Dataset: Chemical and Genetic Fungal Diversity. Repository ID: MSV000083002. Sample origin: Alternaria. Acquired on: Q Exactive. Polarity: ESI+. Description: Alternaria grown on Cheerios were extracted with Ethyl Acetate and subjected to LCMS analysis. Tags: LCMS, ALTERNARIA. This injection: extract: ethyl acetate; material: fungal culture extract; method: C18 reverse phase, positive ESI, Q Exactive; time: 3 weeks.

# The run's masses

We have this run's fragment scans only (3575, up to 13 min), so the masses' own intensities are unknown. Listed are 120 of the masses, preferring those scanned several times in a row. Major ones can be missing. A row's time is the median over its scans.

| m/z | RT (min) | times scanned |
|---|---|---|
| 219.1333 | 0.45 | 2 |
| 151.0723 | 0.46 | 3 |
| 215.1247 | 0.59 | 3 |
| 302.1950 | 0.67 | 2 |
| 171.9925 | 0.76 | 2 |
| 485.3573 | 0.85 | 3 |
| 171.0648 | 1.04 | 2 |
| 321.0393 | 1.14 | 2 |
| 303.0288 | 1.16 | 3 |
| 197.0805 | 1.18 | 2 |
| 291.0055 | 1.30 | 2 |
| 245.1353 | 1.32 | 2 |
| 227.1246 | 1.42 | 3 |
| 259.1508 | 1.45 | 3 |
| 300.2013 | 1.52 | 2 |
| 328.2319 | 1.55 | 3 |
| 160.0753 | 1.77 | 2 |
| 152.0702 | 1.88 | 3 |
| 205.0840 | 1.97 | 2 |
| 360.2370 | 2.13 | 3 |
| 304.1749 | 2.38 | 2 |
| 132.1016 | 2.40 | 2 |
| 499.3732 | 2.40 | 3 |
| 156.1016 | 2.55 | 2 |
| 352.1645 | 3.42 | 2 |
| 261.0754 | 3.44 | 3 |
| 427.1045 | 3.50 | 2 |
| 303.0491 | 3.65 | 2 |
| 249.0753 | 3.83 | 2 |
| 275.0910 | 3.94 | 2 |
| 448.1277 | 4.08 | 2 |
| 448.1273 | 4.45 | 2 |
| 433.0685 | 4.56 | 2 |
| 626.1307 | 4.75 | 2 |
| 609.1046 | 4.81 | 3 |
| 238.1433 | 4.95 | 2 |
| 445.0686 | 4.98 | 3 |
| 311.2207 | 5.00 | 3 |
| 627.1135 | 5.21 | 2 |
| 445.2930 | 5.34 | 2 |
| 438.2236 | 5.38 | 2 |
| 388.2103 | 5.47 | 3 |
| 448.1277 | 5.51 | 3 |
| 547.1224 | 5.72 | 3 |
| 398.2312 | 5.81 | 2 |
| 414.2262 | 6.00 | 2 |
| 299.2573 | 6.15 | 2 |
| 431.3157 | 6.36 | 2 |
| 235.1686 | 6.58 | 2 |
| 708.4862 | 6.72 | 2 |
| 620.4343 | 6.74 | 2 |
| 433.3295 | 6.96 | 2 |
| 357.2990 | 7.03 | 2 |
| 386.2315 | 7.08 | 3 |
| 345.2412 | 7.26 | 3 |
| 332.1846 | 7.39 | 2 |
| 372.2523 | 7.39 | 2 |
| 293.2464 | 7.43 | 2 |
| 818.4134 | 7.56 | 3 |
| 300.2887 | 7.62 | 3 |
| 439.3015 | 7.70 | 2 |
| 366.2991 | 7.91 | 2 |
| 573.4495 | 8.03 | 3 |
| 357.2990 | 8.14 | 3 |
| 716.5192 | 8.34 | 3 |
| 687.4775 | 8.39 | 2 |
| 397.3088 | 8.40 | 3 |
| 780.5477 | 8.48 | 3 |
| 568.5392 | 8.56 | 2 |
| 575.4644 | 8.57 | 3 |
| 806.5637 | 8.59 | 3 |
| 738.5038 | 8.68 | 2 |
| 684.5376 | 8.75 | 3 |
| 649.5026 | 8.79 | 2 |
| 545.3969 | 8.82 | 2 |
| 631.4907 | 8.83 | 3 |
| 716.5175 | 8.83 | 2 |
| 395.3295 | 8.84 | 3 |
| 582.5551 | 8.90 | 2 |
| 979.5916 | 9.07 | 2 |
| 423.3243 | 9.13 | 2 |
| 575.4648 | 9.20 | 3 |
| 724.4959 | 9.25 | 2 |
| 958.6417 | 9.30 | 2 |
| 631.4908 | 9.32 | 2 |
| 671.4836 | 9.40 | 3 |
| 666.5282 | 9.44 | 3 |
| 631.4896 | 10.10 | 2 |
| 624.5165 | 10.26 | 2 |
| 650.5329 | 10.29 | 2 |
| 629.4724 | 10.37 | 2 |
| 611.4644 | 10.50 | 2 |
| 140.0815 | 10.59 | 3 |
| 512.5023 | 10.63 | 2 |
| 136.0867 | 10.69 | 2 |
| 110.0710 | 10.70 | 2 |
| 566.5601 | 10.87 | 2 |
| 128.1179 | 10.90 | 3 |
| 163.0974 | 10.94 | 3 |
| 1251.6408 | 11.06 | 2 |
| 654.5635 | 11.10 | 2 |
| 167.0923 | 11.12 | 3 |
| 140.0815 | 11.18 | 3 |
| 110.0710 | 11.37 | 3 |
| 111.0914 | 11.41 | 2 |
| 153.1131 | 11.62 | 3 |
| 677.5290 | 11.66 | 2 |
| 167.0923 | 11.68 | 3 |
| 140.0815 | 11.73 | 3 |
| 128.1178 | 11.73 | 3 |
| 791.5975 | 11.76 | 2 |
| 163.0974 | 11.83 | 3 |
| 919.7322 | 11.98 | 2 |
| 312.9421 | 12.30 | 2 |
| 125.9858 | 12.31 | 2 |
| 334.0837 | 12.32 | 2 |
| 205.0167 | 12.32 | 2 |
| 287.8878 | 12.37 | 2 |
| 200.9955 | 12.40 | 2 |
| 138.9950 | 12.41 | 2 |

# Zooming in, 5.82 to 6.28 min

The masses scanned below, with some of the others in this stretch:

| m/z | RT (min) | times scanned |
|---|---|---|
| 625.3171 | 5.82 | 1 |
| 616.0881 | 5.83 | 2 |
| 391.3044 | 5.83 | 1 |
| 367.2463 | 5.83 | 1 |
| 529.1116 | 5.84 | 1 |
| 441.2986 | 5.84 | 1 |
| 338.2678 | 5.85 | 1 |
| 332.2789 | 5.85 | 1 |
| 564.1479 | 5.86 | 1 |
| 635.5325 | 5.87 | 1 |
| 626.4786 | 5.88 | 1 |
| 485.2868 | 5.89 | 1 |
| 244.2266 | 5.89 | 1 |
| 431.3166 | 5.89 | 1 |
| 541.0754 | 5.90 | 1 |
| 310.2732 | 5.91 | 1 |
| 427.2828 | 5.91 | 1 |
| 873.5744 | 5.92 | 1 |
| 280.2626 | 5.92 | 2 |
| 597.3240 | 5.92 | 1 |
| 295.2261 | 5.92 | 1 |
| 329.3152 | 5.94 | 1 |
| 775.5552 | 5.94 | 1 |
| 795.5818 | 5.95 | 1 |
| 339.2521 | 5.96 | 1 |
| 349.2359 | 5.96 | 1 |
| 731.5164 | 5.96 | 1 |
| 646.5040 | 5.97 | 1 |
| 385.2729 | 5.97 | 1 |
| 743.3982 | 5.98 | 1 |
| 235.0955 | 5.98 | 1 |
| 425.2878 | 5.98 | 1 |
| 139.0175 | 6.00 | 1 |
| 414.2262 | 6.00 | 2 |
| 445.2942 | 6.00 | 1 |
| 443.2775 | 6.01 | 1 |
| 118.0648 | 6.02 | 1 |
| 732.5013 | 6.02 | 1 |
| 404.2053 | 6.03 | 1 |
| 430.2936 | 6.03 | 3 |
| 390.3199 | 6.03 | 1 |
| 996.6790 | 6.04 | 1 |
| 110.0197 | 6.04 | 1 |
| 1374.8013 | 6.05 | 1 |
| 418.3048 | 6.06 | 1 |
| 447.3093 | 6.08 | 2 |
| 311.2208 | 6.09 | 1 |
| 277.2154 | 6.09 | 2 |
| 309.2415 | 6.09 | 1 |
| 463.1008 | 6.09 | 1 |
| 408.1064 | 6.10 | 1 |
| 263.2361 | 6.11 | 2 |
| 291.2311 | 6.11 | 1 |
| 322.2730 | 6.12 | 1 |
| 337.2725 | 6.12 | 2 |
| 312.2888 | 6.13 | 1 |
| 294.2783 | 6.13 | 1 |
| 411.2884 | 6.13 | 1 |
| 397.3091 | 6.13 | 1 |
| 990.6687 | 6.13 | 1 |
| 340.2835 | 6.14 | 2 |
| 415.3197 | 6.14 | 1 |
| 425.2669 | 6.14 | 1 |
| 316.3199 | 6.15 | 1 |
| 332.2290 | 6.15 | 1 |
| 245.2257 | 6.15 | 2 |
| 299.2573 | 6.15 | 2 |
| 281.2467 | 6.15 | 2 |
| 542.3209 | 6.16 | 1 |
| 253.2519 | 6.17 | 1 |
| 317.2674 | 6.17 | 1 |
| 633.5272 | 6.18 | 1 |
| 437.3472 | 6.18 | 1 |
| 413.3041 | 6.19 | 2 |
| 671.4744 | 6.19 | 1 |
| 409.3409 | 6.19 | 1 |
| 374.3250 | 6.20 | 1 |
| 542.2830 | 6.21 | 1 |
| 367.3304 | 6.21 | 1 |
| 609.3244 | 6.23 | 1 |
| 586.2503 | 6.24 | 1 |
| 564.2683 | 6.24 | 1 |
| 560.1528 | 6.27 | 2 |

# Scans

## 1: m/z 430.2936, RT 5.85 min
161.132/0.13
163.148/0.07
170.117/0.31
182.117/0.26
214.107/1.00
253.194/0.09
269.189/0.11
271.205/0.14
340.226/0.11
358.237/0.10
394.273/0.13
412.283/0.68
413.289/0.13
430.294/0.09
C26H39NO4, [M+H]+, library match (level 2). SMILES CCC(C)c1c(O)c(C(=O)C2C3C(C)CC(C)CC3C=CC2C2(C)OC2C)c(O)n1C Stereochemistry is not determined.
Annotated peaks: 161.132 C12H17+ | 163.148 C12H19+ | 170.117 C9H16NO2+ (*c1c(O)c(C(C)CC)n(C)c1O) | 182.117 C10H16NO2+ | 214.107 C10H16NO4+ | 340.226 C22H30NO2+ loss of C4H10O2 | 358.237 C22H32NO3+ (*C1C=CC2CC(C)CC(C)C2C1C(=O)c1c(O)c(C(C)CC)n(C)c1O) | 394.273 C26H36NO2+ loss of 2 H2O | 412.283 C26H38NO3+ loss of H2O | 430.294 C26H40NO4+ (precursor)

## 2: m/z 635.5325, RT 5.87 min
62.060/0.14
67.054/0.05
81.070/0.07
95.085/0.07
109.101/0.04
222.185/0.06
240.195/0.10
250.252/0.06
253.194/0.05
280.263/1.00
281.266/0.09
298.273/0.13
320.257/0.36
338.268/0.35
Ranked ion formulas (unconfirmed): C38H71N2O5+ 0.24. Fragments with one fitting formula: 95.085 C7H11+, 81.070 C6H9+, 62.060 C2H8NO+.

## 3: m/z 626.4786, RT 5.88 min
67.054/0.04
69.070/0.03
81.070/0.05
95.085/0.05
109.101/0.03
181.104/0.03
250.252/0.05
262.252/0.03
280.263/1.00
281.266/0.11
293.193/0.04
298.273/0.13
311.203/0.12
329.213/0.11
Ranked ion formulas (unconfirmed): C36H68NO5S+ 0.27. Fragments with one fitting formula: 81.070 C6H9+.

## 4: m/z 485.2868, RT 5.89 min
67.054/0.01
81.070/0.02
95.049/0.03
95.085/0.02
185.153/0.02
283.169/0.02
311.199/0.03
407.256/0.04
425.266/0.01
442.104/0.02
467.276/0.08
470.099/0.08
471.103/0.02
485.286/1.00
C27H42NaO6+; most likely C27H42O6 as [M+Na]+. No structure assigned. (p = 0.75).
Annotated peaks: 67.054 C5H7+ | 81.070 C6H9+ | 95.049 C6H7O+ | 95.085 C7H11+ | 185.153 C11H21O2+ | 283.169 C19H23O2+ | 311.199 C21H27O2+ | 425.266 C25H38NaO4+ loss of C2H4O2 | 467.276 C27H40NaO5+ loss of H2O | 485.286 C27H42NaO6+ (precursor)

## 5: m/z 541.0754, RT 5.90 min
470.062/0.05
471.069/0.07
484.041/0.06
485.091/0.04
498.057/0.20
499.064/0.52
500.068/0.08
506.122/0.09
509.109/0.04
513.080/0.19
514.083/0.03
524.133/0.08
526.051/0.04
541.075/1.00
C29H17O11+; most likely C29H16O11 as [M+H]+. No structure assigned. (p = 0.81).
Annotated peaks: 471.069 C26H15O9+ loss of C3H2O2 | 498.057 C27H14O10+• | 499.064 C27H15O10+ loss of C2H2O | 513.080 C28H17O10+ loss of CO | 541.075 C29H17O11+ (precursor)

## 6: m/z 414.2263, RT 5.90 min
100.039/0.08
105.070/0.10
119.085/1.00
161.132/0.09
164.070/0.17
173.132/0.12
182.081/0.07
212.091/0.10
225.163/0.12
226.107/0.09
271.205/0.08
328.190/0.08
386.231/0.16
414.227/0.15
Composition C24H32NO5+; not identified further. (p = 0.99).
Annotated peaks: 100.039 C4H6NO2+ | 105.070 C8H9+ | 119.085 C9H11+ | 161.132 C12H17+ | 164.070 C9H10NO2+ | 173.132 C13H17+ | 182.081 C9H12NO3+ | 212.091 C10H14NO4+ | 225.163 C17H21+ loss of C7H11NO5 | 226.107 C11H16NO4+ loss of C13H16O | 271.205 C19H27O+ loss of C5H5NO4 | 328.190 C20H26NO3+ loss of C4H6O2 | 386.231 C23H32NO4+ loss of CO | 414.227 C24H32NO5+ (precursor)

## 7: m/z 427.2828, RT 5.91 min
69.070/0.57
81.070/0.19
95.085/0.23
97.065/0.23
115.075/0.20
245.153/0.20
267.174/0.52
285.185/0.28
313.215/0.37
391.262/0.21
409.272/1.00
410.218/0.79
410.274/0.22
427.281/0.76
Ion formula probably C27H39O4+. (p = 0.56).
Annotated peaks: 69.070 C5H9+ | 81.070 C6H9+ | 95.085 C7H11+ | 97.065 C6H9O+ | 115.075 C6H11O2+ | 245.153 C16H21O2+ loss of C11H18O2 | 267.174 C19H23O+ loss of C8H16O3 | 285.185 C19H25O2+ loss of C8H14O2 | 313.215 C21H29O2+ loss of C6H10O2 | 391.262 C27H35O2+ loss of 2 H2O | 409.272 C27H37O3+ loss of H2O | 427.281 C27H39O4+ (precursor)

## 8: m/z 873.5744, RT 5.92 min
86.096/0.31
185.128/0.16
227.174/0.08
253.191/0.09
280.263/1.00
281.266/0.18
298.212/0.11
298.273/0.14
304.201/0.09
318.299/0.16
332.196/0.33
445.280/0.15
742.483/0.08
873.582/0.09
Fragments with one fitting formula: 86.096 C5H12N+.

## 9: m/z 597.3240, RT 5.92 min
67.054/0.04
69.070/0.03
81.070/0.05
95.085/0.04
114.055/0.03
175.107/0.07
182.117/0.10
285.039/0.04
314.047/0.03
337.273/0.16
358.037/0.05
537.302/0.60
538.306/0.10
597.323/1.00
C29H50NaO11+; most likely C29H50O11 as [M+Na]+. No structure assigned. A better scan would help confirm this. (p = 0.85).
Annotated peaks: 67.054 C5H7+ | 69.070 C5H9+ | 81.070 C6H9+ | 95.085 C7H11+ | 337.273 C21H37O3+ | 537.302 C27H46NaO9+ loss of C2H4O2 | 597.323 C29H50NaO11+ (precursor)

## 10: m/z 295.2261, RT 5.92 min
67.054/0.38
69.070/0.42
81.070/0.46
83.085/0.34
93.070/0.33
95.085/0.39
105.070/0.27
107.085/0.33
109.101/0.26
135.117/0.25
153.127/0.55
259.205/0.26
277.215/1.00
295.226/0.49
C18H31O3+; most likely C18H30O3 as [M+H]+. No structure assigned. (p = 0.86).
Annotated peaks: 67.054 C5H7+ | 69.070 C5H9+ | 81.070 C6H9+ | 83.085 C6H11+ | 93.070 C7H9+ | 95.085 C7H11+ | 105.070 C8H9+ loss of C10H22O3 | 107.085 C8H11+ loss of C10H20O3 | 109.101 C8H13+ loss of C10H18O3 | 135.117 C10H15+ loss of C8H16O3 | 153.127 C10H17O+ loss of C8H14O2 | 259.205 C18H27O+ loss of 2 H2O | 277.215 C18H29O2+ loss of H2O | 295.226 C18H31O3+ (precursor)

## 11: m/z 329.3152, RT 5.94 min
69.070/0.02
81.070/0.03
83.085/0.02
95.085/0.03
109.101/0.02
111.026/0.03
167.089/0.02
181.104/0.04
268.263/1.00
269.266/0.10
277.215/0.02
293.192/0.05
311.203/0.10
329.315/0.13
Likely N,N-dimethyl-3-(tetradecanoylamino)propan-1-amine oxide, CCCCCCCCCCCCCC(=O)NCCC[N+](C)(C)[O-] or a close isomer (C19H40N2O2, [M+H]+). (p = 0.70).
Annotated peaks: 268.263 C17H34NO+ loss of C2H7NO | 329.315 C19H41N2O2+ (precursor)

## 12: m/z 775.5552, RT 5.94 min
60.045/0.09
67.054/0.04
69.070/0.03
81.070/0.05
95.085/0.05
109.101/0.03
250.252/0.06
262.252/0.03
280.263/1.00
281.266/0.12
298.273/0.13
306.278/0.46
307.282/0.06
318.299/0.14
Fragments with one fitting formula: 95.085 C7H11+, 60.045 C2H6NO+.

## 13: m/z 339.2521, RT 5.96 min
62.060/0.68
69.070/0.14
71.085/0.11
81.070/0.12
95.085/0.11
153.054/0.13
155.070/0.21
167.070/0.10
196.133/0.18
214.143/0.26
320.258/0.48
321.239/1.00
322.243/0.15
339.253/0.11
C20H35O4+; most likely C20H34O4 as [M+H]+. No structure assigned.

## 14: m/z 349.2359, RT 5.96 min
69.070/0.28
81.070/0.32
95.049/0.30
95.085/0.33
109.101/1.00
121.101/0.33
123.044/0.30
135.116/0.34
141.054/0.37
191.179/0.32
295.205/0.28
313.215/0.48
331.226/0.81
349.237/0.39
C21H33O4+; most likely C21H32O4 as [M+H]+. No structure assigned. (p = 0.93).
Annotated peaks: 69.070 C5H9+ | 81.070 C6H9+ | 95.049 C6H7O+ | 95.085 C7H11+ | 109.101 C8H13+ | 123.044 C7H7O2+ | 135.116 C10H15+ | 141.054 C7H9O3+ | 191.179 C14H23+ loss of C7H10O4 | 295.205 C21H27O+ loss of 3 H2O | 313.215 C21H29O2+ loss of 2 H2O | 331.226 C21H31O3+ loss of H2O | 349.237 C21H33O4+ (precursor)

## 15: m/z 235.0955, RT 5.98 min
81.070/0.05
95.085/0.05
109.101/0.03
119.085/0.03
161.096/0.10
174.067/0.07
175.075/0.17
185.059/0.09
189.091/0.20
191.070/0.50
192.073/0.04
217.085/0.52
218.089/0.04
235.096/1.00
C13H15O4+; most likely C13H14O4 as [M+H]+. No structure assigned. (p = 0.83).
Annotated peaks: 81.070 C6H9+ loss of C7H6O4 | 95.085 C7H11+ loss of C6H4O4 | 119.085 C9H11+ loss of C4H4O4 | 161.096 C11H13O+ loss of C2H2O3 | 174.067 C11H10O2+• | 175.075 C11H11O2+ loss of C2H4O2 | 185.059 C12H9O2+ | 189.091 C12H13O2+ loss of CH2O2 | 191.070 C11H11O3+ loss of C2H4O | 217.085 C13H13O3+ loss of H2O | 235.096 C13H15O4+ (precursor)

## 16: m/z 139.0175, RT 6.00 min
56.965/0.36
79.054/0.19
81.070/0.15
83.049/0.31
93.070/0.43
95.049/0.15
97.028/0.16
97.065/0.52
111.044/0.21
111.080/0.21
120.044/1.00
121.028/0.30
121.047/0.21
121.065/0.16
Not annotated.

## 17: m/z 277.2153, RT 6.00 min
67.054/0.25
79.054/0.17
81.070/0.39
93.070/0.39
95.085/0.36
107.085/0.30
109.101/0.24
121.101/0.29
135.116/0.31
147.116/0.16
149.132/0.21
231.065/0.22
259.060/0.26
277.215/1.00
Composition C18H29O2+; not identified further. (p = 1.00).
Annotated peaks: 67.054 C5H7+ | 79.054 C6H7+ loss of C12H22O2 | 81.070 C6H9+ loss of C12H20O2 | 93.070 C7H9+ loss of C11H20O2 | 95.085 C7H11+ loss of C11H18O2 | 107.085 C8H11+ loss of C10H18O2 | 109.101 C8H13+ loss of C10H16O2 | 135.116 C10H15+ loss of C8H14O2 | 147.116 C11H15+ loss of C7H14O2 | 149.132 C11H17+ loss of C7H12O2 | 277.215 C18H29O2+ (precursor)

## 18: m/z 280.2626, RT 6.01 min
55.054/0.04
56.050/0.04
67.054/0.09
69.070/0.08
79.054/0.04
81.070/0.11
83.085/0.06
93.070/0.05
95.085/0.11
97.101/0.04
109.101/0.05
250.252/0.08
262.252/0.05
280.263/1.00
Composition C18H34NO+; not identified further. (p = 0.99).
Annotated peaks: 55.054 C4H7+ | 56.050 C3H6N+ | 67.054 C5H7+ | 69.070 C5H9+ | 79.054 C6H7+ | 81.070 C6H9+ loss of C12H25NO | 83.085 C6H11+ loss of C12H23NO | 93.070 C7H9+ loss of C11H25NO | 95.085 C7H11+ loss of C11H23NO | 97.101 C7H13+ loss of C11H21NO | 109.101 C8H13+ loss of C10H21NO | 250.252 C17H32N+ loss of CH2O | 262.252 C18H32N+ loss of H2O | 280.263 C18H34NO+ (precursor)

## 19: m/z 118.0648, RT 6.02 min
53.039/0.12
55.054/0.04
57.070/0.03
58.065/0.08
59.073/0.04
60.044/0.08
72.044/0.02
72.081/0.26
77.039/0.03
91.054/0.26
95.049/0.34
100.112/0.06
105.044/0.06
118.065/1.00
Ion formula probably C8H8N+.

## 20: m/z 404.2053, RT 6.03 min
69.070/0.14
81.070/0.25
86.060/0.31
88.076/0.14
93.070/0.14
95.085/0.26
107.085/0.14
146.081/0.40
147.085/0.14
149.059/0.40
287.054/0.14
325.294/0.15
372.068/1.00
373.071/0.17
Ion formula probably C22H30NO6+. (p = 0.86).
Annotated peaks: 69.070 C5H9+ | 81.070 C6H9+ | 93.070 C7H9+ | 95.085 C7H11+ | 107.085 C8H11+ | 149.059 C9H9O2+

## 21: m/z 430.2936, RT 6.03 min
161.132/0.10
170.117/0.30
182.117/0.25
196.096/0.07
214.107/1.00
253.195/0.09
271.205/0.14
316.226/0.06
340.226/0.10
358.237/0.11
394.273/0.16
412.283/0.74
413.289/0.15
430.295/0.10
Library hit: CCC(C)c1c(O)c(C(=O)C2C3C(C)CC(C)CC3C=CC2C2(C)OC2C)c(O)n1C; C26H39NO4; [M+H]+.
Annotated peaks: 161.132 C12H17+ | 170.117 C9H16NO2+ (*c1c(O)c(C(C)CC)n(C)c1O) | 182.117 C10H16NO2+ | 196.096 C10H14NO3+ (*C(=O)c1c(O)c(C(C)CC)n(C)c1O) | 214.107 C10H16NO4+ | 316.226 C20H30NO2+ loss of C6H10O2 | 340.226 C22H30NO2+ loss of C4H10O2 | 358.237 C22H32NO3+ (*C1C=CC2CC(C)CC(C)C2C1C(=O)c1c(O)c(C(C)CC)n(C)c1O) | 394.273 C26H36NO2+ loss of 2 H2O | 412.283 C26H38NO3+ loss of H2O | 430.295 C26H40NO4+ (precursor)

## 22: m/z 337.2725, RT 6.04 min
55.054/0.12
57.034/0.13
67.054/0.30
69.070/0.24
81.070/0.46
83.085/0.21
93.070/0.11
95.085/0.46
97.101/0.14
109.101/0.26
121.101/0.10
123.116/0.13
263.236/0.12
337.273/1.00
Composition C21H37O3+; not identified further. (p = 1.00).
Annotated peaks: 55.054 C4H7+ | 57.034 C3H5O+ | 67.054 C5H7+ | 69.070 C5H9+ | 81.070 C6H9+ | 83.085 C6H11+ | 93.070 C7H9+ | 95.085 C7H11+ | 97.101 C7H13+ | 109.101 C8H13+ | 123.116 C9H15+ | 263.236 C18H31O+ loss of C3H6O2 | 337.273 C21H37O3+ (precursor)

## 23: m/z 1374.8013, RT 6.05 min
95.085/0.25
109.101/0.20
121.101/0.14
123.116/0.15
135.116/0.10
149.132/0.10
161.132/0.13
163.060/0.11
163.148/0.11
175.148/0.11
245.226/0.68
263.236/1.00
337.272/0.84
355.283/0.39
Fragments with one fitting formula: 163.148 C12H19+, 163.060 C6H11O5+, 161.132 C12H17+, 149.132 C11H17+, 135.116 C10H15+, 123.116 C9H15+, 109.101 C8H13+, 95.085 C7H11+.

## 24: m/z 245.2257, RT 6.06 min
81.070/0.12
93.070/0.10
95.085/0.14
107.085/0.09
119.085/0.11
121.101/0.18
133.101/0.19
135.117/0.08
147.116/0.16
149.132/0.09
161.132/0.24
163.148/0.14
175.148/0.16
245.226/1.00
Composition C18H29+; not identified further. (p = 1.00).
Annotated peaks: 81.070 C6H9+ loss of C12H20 | 93.070 C7H9+ loss of C11H20 | 95.085 C7H11+ loss of C11H18 | 107.085 C8H11+ loss of C10H18 | 119.085 C9H11+ loss of C9H18 | 133.101 C10H13+ loss of C8H16 | 135.117 C10H15+ loss of C8H14 | 147.116 C11H15+ loss of C7H14 | 149.132 C11H17+ loss of C7H12 | 161.132 C12H17+ loss of C6H12 | 163.148 C12H19+ loss of C6H10 | 175.148 C13H19+ loss of C5H10 | 245.226 C18H29+ (precursor)

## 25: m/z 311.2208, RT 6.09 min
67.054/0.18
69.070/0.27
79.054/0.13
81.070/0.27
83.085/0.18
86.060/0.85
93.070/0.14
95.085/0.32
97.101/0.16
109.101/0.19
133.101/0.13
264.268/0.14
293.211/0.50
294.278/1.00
Composition C18H31O4+; not identified further. (p = 0.99).
Annotated peaks: 67.054 C5H7+ | 69.070 C5H9+ | 79.054 C6H7+ | 81.070 C6H9+ | 83.085 C6H11+ | 93.070 C7H9+ | 95.085 C7H11+ | 97.101 C7H13+ | 109.101 C8H13+ | 133.101 C10H13+ loss of C8H18O4 | 293.211 C18H29O3+ loss of H2O

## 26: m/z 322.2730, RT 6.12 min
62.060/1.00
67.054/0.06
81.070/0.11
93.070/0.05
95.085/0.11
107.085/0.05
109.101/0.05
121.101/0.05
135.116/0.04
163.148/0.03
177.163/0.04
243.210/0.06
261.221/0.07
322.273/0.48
A weak lead: NAE 18:3, C20H35NO2, [M+H]+. (p = 0.97).
Annotated peaks: 62.060 C2H8NO+ | 67.054 C5H7+ | 81.070 C6H9+ | 93.070 C7H9+ | 95.085 C7H11+ | 107.085 C8H11+ | 109.101 C8H13+ | 135.116 C10H15+ loss of C10H21NO2 | 243.210 C18H27+ | 261.221 C18H29O+ loss of C2H7NO | 322.273 C20H36NO2+ (precursor)

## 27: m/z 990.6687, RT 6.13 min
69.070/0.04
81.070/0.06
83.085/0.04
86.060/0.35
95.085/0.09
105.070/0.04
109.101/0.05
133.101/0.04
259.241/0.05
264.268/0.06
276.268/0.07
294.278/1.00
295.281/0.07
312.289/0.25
Fragments with one fitting formula: 109.101 C8H13+, 95.085 C7H11+, 86.060 C4H8NO+, 81.070 C6H9+.

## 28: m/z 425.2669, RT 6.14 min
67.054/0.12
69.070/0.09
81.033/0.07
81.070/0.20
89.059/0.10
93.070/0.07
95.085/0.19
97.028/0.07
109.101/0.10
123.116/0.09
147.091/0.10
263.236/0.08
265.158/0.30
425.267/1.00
Ion formula probably C27H37O4+. Possibly formed in the source. (p = 0.66).
Annotated peaks: 67.054 C5H7+ | 69.070 C5H9+ | 81.033 C5H5O+ | 81.070 C6H9+ | 93.070 C7H9+ | 95.085 C7H11+ | 97.028 C5H5O2+ | 109.101 C8H13+ | 123.116 C9H15+ | 263.236 C18H31O+ loss of C9H6O3 | 265.158 C19H21O+ loss of C8H16O3 | 425.267 C27H37O4+ (precursor)

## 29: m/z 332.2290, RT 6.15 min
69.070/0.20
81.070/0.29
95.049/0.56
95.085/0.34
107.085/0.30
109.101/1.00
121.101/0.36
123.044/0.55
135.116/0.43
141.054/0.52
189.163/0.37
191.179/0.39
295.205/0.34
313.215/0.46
C21H31O3+; most likely C21H30O3 as [M+H]+. No structure assigned. What was isolated is the M+1 isotope of that ion. (p = 0.87)

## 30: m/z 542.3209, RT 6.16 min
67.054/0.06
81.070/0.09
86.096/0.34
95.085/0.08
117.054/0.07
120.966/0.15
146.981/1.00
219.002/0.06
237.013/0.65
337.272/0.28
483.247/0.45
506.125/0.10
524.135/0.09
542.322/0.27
C26H50NNaO7P+; most likely C26H50NO7P as [M+Na]+. No structure assigned. (p = 0.97).
Annotated peaks: 67.054 C5H7+ | 81.070 C6H9+ | 86.096 C5H12N+ | 95.085 C7H11+ | 117.054 C5H9O3+ | 146.981 C2H5NaO4P+ | 219.002 C5H9NaO6P+ | 237.013 C5H11NaO7P+ | 337.272 C21H37O3+ | 483.247 C23H41NaO7P+ loss of C3H9N | 542.322 C26H50NNaO7P+ (precursor)

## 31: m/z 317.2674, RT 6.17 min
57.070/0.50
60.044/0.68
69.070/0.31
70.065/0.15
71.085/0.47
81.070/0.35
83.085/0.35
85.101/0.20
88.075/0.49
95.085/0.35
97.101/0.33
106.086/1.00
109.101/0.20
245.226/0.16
Fragments with one fitting formula: 109.101 C8H13+, 106.086 C4H12NO2+, 97.101 C7H13+, 95.085 C7H11+, 88.075 C4H10NO+, 85.101 C6H13+, 83.085 C6H11+, 81.070 C6H9+, 71.085 C5H11+, 70.065 C4H8N+, 69.070 C5H9+, 60.044 C2H6NO+, 57.070 C4H9+.

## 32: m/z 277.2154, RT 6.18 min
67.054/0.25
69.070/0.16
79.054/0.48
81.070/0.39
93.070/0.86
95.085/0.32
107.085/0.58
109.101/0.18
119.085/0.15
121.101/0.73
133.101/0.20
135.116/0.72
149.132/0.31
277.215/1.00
Composition C18H29O2+; not identified further. Possibly formed in the source. (p = 1.00).
Annotated peaks: 67.054 C5H7+ | 69.070 C5H9+ | 79.054 C6H7+ loss of C12H22O2 | 81.070 C6H9+ loss of C12H20O2 | 93.070 C7H9+ loss of C11H20O2 | 95.085 C7H11+ loss of C11H18O2 | 107.085 C8H11+ loss of C10H18O2 | 109.101 C8H13+ loss of C10H16O2 | 119.085 C9H11+ loss of C9H18O2 | 133.101 C10H13+ loss of C8H16O2 | 135.116 C10H15+ loss of C8H14O2 | 149.132 C11H17+ loss of C7H12O2 | 277.215 C18H29O2+ (precursor)

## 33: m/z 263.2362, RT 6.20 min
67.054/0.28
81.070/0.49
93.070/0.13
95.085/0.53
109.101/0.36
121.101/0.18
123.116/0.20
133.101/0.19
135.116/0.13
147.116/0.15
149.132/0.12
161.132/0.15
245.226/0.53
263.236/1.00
Composition C18H31O+; not identified further. (p = 1.00).
Annotated peaks: 67.054 C5H7+ loss of C13H24O | 81.070 C6H9+ loss of C12H22O | 93.070 C7H9+ loss of C11H22O | 95.085 C7H11+ loss of C11H20O | 109.101 C8H13+ loss of C10H18O | 123.116 C9H15+ loss of C9H16O | 133.101 C10H13+ loss of C8H18O | 135.116 C10H15+ loss of C8H16O | 147.116 C11H15+ loss of C7H16O | 149.132 C11H17+ loss of C7H14O | 161.132 C12H17+ loss of C6H14O | 245.226 C18H29+ loss of H2O | 263.236 C18H31O+ (precursor)

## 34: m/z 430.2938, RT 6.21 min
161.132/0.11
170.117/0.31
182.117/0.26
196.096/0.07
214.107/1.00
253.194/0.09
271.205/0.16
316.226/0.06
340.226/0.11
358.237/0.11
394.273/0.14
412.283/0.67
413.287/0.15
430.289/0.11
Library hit: CCC(C)c1c(O)c(C(=O)C2C3C(C)CC(C)CC3C=CC2C2(C)OC2C)c(O)n1C; C26H39NO4; [M+H]+.
Annotated peaks: 161.132 C12H17+ | 170.117 C9H16NO2+ (*c1c(O)c(C(C)CC)n(C)c1O) | 182.117 C10H16NO2+ | 196.096 C10H14NO3+ (*C(=O)c1c(O)c(C(C)CC)n(C)c1O) | 214.107 C10H16NO4+ | 316.226 C20H30NO2+ loss of C6H10O2 | 340.226 C22H30NO2+ loss of C4H10O2 | 358.237 C22H32NO3+ (*C1C=CC2CC(C)CC(C)C2C1C(=O)c1c(O)c(C(C)CC)n(C)c1O) | 394.273 C26H36NO2+ loss of 2 H2O | 412.283 C26H38NO3+ loss of H2O | 430.289 C26H40NO4+ (precursor)

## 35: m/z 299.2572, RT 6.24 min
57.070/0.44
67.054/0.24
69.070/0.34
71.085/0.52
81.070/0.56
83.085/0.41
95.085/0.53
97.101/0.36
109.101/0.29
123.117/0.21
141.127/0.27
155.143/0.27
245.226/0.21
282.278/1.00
C18H35O3+; most likely C18H34O3 as [M+H]+. No structure assigned. (p = 0.83).
Ranked candidates for C18H34O3 [M+H]+: 9-Oxooctadecanoic acid, CCCCCCCCCC(=O)CCCCCCCC(=O)O, p=0.46 | 10-Oxooctadecanoic acid, CCCCCCCCC(=O)CCCCCCCCC(=O)O, p=0.05 | FA 18:1+1O, CCCCCCCCC1OC1CCCCCCCC(=O)O, p=0.04 | something else, p=0.45
Annotated peaks: 57.070 C4H9+ | 67.054 C5H7+ | 69.070 C5H9+ | 71.085 C5H11+ | 81.070 C6H9+ | 83.085 C6H11+ | 95.085 C7H11+ | 97.101 C7H13+ | 109.101 C8H13+ loss of C10H22O3 | 123.117 C9H15+ loss of C9H20O3 | 141.127 C9H17O+ loss of C9H18O2 | 155.143 C10H19O+ loss of C8H16O2 | 245.226 C18H29+ loss of 3 H2O

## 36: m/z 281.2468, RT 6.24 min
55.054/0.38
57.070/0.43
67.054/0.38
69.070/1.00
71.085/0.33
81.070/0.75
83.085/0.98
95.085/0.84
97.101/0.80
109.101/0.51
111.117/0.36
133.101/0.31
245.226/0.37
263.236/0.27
Composition C18H33O2+; not identified further. (p = 1.00). Class: Fatty Acyls.
Annotated peaks: 55.054 C4H7+ | 57.070 C4H9+ | 67.054 C5H7+ | 69.070 C5H9+ | 71.085 C5H11+ | 81.070 C6H9+ | 83.085 C6H11+ loss of C12H22O2 | 95.085 C7H11+ loss of C11H22O2 | 97.101 C7H13+ loss of C11H20O2 | 109.101 C8H13+ loss of C10H20O2 | 111.117 C8H15+ loss of C10H18O2 | 133.101 C10H13+ | 245.226 C18H29+ loss of 2 H2O | 263.236 C18H31O+ loss of H2O

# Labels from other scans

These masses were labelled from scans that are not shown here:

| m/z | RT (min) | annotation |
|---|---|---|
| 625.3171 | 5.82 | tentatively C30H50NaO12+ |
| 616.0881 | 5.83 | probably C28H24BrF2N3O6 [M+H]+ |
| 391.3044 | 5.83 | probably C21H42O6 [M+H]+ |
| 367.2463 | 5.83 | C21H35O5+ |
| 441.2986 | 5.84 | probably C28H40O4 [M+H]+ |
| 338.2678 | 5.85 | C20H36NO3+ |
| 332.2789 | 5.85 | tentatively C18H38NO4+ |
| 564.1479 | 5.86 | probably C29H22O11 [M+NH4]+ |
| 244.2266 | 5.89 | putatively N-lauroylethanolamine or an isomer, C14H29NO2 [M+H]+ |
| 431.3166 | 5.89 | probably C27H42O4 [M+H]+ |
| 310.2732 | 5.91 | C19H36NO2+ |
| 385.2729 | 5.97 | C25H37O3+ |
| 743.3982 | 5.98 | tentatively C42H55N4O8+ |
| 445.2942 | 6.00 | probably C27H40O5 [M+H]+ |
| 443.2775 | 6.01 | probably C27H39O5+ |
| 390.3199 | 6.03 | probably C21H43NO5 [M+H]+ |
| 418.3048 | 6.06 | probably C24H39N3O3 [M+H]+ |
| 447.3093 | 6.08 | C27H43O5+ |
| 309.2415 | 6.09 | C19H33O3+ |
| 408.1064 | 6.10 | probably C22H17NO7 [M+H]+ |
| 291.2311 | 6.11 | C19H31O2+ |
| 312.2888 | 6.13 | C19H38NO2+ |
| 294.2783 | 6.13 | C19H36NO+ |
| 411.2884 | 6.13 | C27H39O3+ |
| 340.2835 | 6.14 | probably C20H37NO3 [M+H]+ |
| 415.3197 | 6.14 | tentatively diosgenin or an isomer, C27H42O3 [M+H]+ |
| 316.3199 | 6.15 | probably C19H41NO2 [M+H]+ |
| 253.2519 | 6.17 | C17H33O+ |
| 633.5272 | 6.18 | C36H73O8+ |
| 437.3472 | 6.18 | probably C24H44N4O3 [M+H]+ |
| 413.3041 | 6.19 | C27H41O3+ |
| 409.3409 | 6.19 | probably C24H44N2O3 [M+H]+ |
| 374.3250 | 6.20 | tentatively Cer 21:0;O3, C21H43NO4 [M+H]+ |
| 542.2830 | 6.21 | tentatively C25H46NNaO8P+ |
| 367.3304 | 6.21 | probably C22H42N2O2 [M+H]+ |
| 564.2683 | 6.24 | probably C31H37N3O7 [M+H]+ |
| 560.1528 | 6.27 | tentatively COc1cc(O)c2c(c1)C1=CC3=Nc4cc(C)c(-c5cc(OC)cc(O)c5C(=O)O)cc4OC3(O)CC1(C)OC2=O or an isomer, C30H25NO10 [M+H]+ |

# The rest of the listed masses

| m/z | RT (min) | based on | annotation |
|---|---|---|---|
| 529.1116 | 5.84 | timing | probably [M+H-H2O]+ of the molecule that gives 564.1479 (C29H22O11) |
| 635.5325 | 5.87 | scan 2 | not assigned |
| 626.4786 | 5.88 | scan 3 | not assigned |
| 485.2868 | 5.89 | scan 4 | probably C27H42O6 [M+Na]+ |
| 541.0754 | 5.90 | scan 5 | probably C29H16O11 [M+H]+ |
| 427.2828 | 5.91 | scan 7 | tentatively C27H39O4+ |
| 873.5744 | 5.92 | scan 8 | not assigned |
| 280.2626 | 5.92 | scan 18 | C18H34NO+ |
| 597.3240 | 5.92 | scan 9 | probably C29H50O11 [M+Na]+ |
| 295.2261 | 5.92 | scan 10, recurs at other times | probably C18H30O3 [M+H]+ (perhaps background, or a peak's tail) |
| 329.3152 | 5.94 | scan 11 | likely N,N-dimethyl-3-(tetradecanoylamino)propan-1-amine oxide or an isomer, C19H40N2O2 [M+H]+, usually a lab contaminant |
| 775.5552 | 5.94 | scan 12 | not assigned |
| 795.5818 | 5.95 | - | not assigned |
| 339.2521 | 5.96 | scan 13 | probably C20H34O4 [M+H]+ |
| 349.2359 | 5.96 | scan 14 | probably C21H32O4 [M+H]+ |
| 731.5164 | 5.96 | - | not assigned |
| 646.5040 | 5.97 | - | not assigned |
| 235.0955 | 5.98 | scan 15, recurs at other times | probably C13H14O4 [M+H]+ (perhaps background, or a peak's tail) |
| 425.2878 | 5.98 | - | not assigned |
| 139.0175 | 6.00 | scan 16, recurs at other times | not assigned (perhaps background, or a peak's tail) |
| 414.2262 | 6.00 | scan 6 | C24H32NO5+ |
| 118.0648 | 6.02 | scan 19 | tentatively C8H8N+ |
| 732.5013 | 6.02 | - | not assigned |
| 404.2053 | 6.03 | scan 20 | tentatively C22H30NO6+ |
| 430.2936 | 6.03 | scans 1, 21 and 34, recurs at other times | putatively CCC(C)c1c(O)c(C(=O)C2C3C(C)CC(C)CC3C=CC2C2(C)OC2C)c(O)n1C, C26H39NO4 [M+H]+ (perhaps background, or a peak's tail) |
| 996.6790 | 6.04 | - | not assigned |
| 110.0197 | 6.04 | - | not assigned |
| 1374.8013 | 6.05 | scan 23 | not assigned |
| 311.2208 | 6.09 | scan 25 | C18H31O4+ |
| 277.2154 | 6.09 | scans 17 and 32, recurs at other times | C18H29O2+ (perhaps background, or a peak's tail) |
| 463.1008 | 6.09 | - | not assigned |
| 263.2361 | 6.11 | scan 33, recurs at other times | C18H31O+ (perhaps background, or a peak's tail) |
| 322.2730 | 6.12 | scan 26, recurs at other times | tentatively NAE 18:3, C20H35NO2 [M+H]+ (perhaps background, or a peak's tail) |
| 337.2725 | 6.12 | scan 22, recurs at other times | C21H37O3+ (perhaps background, or a peak's tail) |
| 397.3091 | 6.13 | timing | probably [M+H-H2O]+ of the molecule that gives 415.3197 (tentatively diosgenin or an isomer) |
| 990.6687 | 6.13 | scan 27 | not assigned |
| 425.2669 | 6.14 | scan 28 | tentatively C27H37O4+ |
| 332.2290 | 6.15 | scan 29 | perhaps an isotope peak of C21H31O3+ |
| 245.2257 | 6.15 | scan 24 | C18H29+ |
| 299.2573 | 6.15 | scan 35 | probably C18H34O3 [M+H]+ |
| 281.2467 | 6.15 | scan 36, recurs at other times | C18H33O2+ (perhaps background, or a peak's tail) |
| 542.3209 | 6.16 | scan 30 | probably C26H50NO7P [M+Na]+ |
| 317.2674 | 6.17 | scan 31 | not assigned |
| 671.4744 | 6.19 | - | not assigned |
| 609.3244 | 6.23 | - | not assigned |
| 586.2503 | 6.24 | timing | probably [M+Na]+ of the molecule that gives 564.2683 (C31H37N3O7) |

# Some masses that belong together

- At 5.86 min, 2 masses probably come from one molecule, C29H22O11: 564.1479 [M+NH4]+ and 529.1116 [M+H-H2O]+.
- At 6.14 min, 2 masses probably come from one molecule, tentatively diosgenin or an isomer (C27H42O3): 415.3197 [M+H]+ and 397.3091 [M+H-H2O]+.
- At 6.24 min, 2 masses probably come from one molecule, C31H37N3O7: 564.2683 [M+H]+ and 586.2503 [M+Na]+.